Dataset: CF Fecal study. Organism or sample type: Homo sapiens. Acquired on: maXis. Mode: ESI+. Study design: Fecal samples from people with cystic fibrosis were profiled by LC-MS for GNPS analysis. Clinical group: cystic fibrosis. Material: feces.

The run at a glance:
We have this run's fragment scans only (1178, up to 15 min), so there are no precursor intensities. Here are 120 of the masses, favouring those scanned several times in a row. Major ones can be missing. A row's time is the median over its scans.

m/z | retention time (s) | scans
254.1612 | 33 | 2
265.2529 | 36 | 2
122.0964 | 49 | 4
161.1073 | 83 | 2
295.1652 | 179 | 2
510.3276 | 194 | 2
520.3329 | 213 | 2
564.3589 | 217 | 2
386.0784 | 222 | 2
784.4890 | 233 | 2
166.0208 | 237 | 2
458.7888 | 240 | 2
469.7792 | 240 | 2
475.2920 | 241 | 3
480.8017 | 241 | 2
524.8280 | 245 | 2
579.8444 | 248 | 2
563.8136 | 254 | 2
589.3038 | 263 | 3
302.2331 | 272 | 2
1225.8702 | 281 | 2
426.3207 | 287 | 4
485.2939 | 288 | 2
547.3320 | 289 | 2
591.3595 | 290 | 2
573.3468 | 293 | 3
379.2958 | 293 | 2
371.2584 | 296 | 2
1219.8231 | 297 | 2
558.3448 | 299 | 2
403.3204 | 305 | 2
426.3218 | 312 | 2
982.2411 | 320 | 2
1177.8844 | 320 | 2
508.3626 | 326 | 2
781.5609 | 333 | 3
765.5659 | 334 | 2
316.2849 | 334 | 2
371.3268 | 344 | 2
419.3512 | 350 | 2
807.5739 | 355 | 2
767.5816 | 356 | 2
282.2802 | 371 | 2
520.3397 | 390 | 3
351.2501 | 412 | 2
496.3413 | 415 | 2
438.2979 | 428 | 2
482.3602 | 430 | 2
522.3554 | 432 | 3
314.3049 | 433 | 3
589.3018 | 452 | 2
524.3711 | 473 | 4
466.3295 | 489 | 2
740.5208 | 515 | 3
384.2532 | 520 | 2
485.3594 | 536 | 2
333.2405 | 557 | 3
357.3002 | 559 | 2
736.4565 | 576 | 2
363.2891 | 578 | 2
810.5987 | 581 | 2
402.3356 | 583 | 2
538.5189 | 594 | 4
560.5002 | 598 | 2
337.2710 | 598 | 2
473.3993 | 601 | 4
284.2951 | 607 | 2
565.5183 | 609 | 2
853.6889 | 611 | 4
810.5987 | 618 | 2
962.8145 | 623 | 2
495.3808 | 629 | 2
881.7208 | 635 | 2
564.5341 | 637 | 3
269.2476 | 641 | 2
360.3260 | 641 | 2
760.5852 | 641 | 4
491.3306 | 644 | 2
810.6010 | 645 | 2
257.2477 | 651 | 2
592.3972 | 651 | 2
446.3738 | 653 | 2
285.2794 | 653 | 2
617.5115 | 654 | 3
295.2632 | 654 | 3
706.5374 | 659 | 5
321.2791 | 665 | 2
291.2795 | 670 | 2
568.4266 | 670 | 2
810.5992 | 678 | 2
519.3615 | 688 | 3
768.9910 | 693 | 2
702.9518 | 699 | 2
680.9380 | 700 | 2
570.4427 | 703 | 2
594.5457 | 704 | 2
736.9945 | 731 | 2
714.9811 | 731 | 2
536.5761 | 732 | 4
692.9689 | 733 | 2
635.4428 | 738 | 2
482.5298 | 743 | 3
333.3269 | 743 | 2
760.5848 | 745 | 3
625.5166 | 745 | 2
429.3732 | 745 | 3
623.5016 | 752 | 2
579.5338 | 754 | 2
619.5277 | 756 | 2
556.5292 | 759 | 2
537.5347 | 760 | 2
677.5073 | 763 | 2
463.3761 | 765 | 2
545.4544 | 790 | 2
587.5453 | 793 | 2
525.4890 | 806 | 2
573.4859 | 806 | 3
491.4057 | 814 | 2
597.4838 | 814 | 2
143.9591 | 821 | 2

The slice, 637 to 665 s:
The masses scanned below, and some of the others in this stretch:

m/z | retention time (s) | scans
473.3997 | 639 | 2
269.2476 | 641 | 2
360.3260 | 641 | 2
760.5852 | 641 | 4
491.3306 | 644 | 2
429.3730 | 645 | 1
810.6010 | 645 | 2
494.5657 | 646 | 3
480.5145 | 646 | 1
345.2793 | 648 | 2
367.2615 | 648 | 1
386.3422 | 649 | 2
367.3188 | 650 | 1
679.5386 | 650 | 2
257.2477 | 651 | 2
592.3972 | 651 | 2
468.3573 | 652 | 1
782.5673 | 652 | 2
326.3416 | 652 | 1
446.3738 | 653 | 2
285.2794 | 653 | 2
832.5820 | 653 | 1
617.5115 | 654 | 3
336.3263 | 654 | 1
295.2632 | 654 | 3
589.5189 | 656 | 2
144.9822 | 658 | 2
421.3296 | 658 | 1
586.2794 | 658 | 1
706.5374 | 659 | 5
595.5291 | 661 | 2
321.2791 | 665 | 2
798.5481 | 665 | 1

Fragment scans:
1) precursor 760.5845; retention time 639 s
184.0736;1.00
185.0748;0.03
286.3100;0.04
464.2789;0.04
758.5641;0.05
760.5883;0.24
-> [M+H]+ of PC 34:1, C42H82NO8P (rule-based lipid annotation).
Peak assignments:
  760.5883 C42H83NO8P+ (precursor)
  464.2789 C22H43NO7P+
  184.0736 C5H15NO4P+

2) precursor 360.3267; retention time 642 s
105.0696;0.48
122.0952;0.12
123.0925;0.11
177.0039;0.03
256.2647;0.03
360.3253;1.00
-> Ion formula C24H42NO+; adduct and structure open. Confidence 1.00.
Peak assignments:
  360.3253 C24H42NO+ (precursor)
  256.2647 C16H34NO+ (loss of C8H8)
  105.0696 C8H9+

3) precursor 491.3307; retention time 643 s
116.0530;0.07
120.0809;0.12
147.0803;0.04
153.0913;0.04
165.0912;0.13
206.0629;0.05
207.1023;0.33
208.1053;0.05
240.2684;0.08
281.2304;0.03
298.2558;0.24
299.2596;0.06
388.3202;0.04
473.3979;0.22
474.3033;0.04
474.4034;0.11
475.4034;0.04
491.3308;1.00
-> Mass differences fit NH3 to 474.3033. Fragments with one fitting formula: 120.0809 C8H10N+.

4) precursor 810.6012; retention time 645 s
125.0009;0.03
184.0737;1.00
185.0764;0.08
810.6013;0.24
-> PC 38:4, C46H84NO8P, [M+H]+; phosphatidylcholine by its class-specific fragments. Only the total of carbons and double bonds is known.
Peak assignments:
  810.6013 C46H85NO8P+ (precursor)
  184.0737 C5H15NO4P+

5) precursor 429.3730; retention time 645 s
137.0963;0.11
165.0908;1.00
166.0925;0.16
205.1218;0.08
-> Likely formula C29H48O2 ([M+H]+, ion C29H49O2+). Confidence 0.85.
Peak assignments:
  205.1218 C13H17O2+
  165.0908 C10H13O2+
  137.0963 C9H13O+
Candidates for C29H48O2 [M+H]+, with the chance of each:
  0.19 Cc1c(C)c2c(c(C)c1O)CCC(C)(C=CCC(C)CCCC(C)CCCC(C)C)O2
  0.05 Cc1c(C)c2c(c(C)c1O)CCC(C)(CCCC(C)CCCC(C)CCC1CC1C)O2
  0.04 C=C(C)C(CCC(C)CCCC(C)C)CCC1(C)CCc2c(C)c(O)c(C)c(C)c2O1
  0.03 CCCCCCCCCCCCCC=CCC1(C)CCc2c(C)c(O)c(C)c(C)c2O1
  0.69 something else

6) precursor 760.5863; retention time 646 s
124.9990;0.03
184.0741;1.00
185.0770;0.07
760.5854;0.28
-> Likely formula C42H82NO8P ([M+H]+, ion C42H83NO8P+). Confidence 0.98.
Peak assignments:
  760.5854 C42H83NO8P+ (precursor)
  184.0741 C5H15NO4P+

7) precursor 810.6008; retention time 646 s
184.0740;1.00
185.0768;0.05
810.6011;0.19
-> phosphatidylcholine; PC 38:4; C46H84NO8P; [M+H]+. Only the total of carbons and double bonds is known.
Peak assignments:
  810.6011 C46H85NO8P+ (precursor)
  184.0740 C5H15NO4P+

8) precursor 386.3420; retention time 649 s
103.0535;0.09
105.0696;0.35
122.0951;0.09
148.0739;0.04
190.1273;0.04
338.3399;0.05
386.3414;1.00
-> Ion formula C26H44NO+; adduct and structure open. Confidence 1.00.
Peak assignments:
  386.3414 C26H44NO+ (precursor)
  105.0696 C8H9+
  103.0535 C8H7+

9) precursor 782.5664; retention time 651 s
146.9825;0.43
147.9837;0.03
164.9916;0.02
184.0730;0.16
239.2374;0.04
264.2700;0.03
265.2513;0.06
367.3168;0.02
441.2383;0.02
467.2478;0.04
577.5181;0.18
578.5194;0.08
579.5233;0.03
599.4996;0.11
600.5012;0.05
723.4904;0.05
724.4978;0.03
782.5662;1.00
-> Likely formula C42H82NO8P ([M+Na]+, ion C42H82NNaO8P+). Confidence 0.93.
Peak assignments:
  782.5662 C42H82NNaO8P+ (precursor)
  723.4904 C39H73NaO8P+ (loss of C3H9N)
  441.2383 C21H39NaO6P+
  367.3168 C21H44NaO3+
  264.2700 C18H34N+
  239.2374 C16H31O+
  164.9916 C2H7NaO5P+
  146.9825 C2H5NaO4P+

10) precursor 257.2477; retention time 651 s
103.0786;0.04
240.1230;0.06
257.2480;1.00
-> Ion formula C16H33O2+; adduct and structure open. This scan alone may not settle the call.

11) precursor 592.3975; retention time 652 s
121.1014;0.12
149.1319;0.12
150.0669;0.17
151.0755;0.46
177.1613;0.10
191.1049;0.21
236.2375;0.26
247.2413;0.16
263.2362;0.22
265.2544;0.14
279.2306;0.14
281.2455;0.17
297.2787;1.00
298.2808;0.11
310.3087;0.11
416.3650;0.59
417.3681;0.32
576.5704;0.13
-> Mass differences fit C6H8O6 to 416.3650. Fragments with one fitting formula: 149.1319 C11H17+, 121.1014 C9H13+.

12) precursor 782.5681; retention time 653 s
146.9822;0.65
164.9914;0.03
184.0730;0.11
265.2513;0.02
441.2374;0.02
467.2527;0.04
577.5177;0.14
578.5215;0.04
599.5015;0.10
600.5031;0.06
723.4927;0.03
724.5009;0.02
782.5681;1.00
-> Likely the lipid PC 34:1 (C42H82NO8P, [M+Na]+). Confidence 0.89.
Peak assignments:
  782.5681 C42H82NNaO8P+ (precursor)
  723.4927 C39H73NaO8P+ (loss of C3H9N)
  467.2527 C23H41NaO6P+
  164.9914 C2H7NaO5P+
  146.9822 C2H5NaO4P+

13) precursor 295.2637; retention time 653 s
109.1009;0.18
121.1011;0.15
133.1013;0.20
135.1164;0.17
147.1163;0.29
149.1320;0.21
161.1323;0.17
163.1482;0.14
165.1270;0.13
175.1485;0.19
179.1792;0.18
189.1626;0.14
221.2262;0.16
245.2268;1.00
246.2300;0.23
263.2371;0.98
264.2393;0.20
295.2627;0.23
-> Likely formula C19H34O2 ([M+H]+, ion C19H35O2+). Confidence 0.71.
Peak assignments:
  295.2627 C19H35O2+ (precursor)
  263.2371 C18H31O+ (loss of CH4O)
  245.2268 C18H29+
  221.2262 C16H29+ (loss of C3H6O2)
  179.1792 C13H23+ (loss of C6H12O2)
  165.1270 C11H17O+ (loss of C8H18O)
  163.1482 C12H19+ (loss of C7H16O2)
  161.1323 C12H17+
  149.1320 C11H17+ (loss of C8H18O2)
  147.1163 C11H15+
  135.1164 C10H15+ (loss of C9H20O2)
  133.1013 C10H13+
  121.1011 C9H13+ (loss of C10H22O2)
  109.1009 C8H13+ (loss of C11H22O2)

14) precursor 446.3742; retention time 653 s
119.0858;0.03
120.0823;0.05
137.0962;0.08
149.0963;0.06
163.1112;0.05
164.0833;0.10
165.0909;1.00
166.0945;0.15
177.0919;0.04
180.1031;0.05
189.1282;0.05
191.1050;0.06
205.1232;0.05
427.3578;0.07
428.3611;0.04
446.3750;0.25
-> Ranked ion formulas (unconfirmed): C27H48N3O2+, score 0.65. If right, neutral C27H47N3O2, [M+H]+. Assuming C27H48N3O2+: assigned product ions: 205.1232 C13H17O2+, 189.1282 C13H17O+, 177.0919 C11H13O2+, 165.0909 C10H13O2+, 163.1112 C11H15O+, 149.0963 C10H13O+, 137.0962 C9H13O+.

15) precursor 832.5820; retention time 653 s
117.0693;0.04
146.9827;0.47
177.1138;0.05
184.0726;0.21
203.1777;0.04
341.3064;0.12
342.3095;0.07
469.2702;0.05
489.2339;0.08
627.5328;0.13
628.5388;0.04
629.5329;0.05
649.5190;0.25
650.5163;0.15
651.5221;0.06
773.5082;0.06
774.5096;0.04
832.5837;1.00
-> Tentative composition C46H84NNaO8P+. Confidence 0.61.
Peak assignments:
  832.5837 C46H84NNaO8P+ (precursor)
  773.5082 C43H75NaO8P+ (loss of C3H9N)
  341.3064 C21H41O3+
  117.0693 C9H9+

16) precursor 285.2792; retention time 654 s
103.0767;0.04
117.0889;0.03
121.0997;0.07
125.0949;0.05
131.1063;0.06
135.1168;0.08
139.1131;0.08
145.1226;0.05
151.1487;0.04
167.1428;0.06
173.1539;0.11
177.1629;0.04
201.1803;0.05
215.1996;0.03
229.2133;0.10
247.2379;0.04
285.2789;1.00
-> Likely formula C18H36O2 ([M+H]+, ion C18H37O2+).

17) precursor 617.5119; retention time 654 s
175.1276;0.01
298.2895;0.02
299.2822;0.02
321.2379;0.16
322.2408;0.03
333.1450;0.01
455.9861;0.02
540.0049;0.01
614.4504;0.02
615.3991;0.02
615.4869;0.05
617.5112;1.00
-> Likely formula C37H70O5 ([M+Na]+, ion C37H70NaO5+). Confidence 0.88. Class: Fatty Acyls. Another ion of the same compound would help confirm this.
Peak assignments:
  617.5112 C37H70NaO5+ (precursor)
  321.2379 C18H34NaO3+

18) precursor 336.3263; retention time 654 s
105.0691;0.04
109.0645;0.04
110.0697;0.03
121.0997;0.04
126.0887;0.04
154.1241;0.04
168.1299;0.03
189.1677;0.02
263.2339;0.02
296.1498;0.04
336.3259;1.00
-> Tentative composition C22H42NO+. This scan alone may not settle the call.

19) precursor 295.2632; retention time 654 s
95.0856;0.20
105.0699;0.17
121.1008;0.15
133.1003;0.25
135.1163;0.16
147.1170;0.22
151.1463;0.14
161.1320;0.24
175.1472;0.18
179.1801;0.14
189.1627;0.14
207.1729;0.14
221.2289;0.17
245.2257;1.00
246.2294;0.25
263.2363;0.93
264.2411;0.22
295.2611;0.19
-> Likely formula C19H34O2 ([M+H]+, ion C19H35O2+). Confidence 0.80.
Peak assignments:
  295.2611 C19H35O2+ (precursor)
  263.2363 C18H31O+ (loss of CH4O)
  245.2257 C18H29+
  179.1801 C13H23+ (loss of C6H12O2)
  161.1320 C12H17+
  147.1170 C11H15+
  135.1163 C10H15+ (loss of C9H20O2)
  133.1003 C10H13+
  121.1008 C9H13+ (loss of C10H22O2)
  105.0699 C8H9+
  95.0856 C7H11+

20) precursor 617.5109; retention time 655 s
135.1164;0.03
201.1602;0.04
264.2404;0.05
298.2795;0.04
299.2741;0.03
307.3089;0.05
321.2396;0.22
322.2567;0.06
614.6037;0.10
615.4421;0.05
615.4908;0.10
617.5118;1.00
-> Ion formula C37H70NaO5+; adduct and structure open. This scan alone may not settle the call.

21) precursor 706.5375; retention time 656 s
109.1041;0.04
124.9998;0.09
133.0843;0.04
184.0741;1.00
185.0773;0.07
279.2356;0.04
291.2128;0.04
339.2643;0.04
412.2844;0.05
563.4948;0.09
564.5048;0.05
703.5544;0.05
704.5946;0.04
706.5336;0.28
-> Level 3: PC 30:0 | C38H76NO8P | [M+H]+.
Peak assignments:
  706.5336 C38H77NO8P+ (precursor)
  412.2844 C19H43NO6P+
  339.2643 C17H40O4P+
  184.0741 C5H15NO4P+
  124.9998 C2H6O4P+

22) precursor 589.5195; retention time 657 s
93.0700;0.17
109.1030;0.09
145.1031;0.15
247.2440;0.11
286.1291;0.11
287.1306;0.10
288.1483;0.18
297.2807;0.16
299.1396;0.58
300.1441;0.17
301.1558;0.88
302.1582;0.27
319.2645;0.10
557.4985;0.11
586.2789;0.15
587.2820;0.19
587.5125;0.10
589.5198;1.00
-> Tentative composition C38H69O4+. This scan alone may not settle the call.

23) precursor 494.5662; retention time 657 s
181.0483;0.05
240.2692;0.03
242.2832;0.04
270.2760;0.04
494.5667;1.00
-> Ion formula C34H72N+; adduct and structure open.

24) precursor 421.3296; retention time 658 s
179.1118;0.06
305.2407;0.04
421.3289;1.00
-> Ion formula C24H46NaO4+; adduct and structure open. Another ion of the same compound would help confirm this.

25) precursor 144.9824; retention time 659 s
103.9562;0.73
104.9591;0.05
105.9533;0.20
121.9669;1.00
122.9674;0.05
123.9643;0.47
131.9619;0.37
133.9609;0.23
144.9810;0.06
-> Likely inorganic or metal-containing ion. Confidence 0.80.

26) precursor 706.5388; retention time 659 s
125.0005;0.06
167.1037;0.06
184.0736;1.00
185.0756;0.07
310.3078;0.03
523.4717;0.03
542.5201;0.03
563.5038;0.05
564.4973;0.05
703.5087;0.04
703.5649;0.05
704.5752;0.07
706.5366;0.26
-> Level 3: PC 30:0 | C38H76NO8P | [M+H]+. Only the total of carbons and double bonds is known.
Peak assignments:
  706.5366 C38H77NO8P+ (precursor)
  564.4973 C35H66NO4+
  563.5038 C36H67O4+
  184.0736 C5H15NO4P+
  125.0005 C2H6O4P+

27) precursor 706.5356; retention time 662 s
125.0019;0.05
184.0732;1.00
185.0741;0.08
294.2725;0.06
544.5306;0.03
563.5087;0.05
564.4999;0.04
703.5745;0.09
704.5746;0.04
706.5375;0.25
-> [M+H]+ of PC 30:0, C38H76NO8P (rule-based lipid annotation).
Peak assignments:
  706.5375 C38H77NO8P+ (precursor)
  184.0732 C5H15NO4P+

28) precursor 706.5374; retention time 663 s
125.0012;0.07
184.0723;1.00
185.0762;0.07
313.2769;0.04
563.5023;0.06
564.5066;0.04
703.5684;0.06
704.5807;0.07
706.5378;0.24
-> Fragments are those of a phosphatidylcholine. Mass fits PC 30:0, C38H76NO8P, as [M+H]+.
Peak assignments:
  706.5378 C38H77NO8P+ (precursor)
  563.5023 C36H67O4+
  184.0723 C5H15NO4P+

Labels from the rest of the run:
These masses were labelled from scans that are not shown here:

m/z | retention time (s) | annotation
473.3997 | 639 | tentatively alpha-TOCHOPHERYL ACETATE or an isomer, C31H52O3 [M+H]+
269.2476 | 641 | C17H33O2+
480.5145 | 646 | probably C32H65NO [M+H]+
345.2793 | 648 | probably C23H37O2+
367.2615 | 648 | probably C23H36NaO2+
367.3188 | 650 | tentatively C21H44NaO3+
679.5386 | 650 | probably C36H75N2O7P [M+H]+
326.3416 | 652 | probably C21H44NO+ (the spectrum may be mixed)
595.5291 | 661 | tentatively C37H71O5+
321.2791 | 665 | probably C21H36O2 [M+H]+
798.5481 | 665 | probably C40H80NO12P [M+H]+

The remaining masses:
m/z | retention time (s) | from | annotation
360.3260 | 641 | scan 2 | C24H42NO+
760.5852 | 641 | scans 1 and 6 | PC 34:1, C42H82NO8P [M+H]+
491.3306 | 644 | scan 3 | not assigned
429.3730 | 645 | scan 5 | probably C29H48O2 [M+H]+
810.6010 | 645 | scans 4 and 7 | PC 38:4, C46H84NO8P [M+H]+
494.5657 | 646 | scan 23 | probably C34H72N+
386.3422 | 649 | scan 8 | C26H44NO+
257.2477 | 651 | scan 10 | probably C16H33O2+
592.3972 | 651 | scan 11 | not assigned
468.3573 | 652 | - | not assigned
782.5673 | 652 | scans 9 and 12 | likely PC 34:1, C42H82NO8P [M+Na]+
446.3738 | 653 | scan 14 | not assigned
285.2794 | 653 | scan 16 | probably C18H36O2 [M+H]+
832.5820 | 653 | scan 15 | tentatively C46H84NNaO8P+
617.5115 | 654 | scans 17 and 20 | probably C37H70O5 [M+Na]+
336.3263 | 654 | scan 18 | tentatively C22H42NO+
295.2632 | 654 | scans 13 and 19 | probably C19H34O2 [M+H]+
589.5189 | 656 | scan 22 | tentatively C38H69O4+
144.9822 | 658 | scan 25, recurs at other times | probably an inorganic or metal-containing ion (perhaps background, or a peak's tail)
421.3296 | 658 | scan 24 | probably C24H46NaO4+
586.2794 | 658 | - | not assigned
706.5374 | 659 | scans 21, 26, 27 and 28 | PC 30:0, C38H76NO8P [M+H]+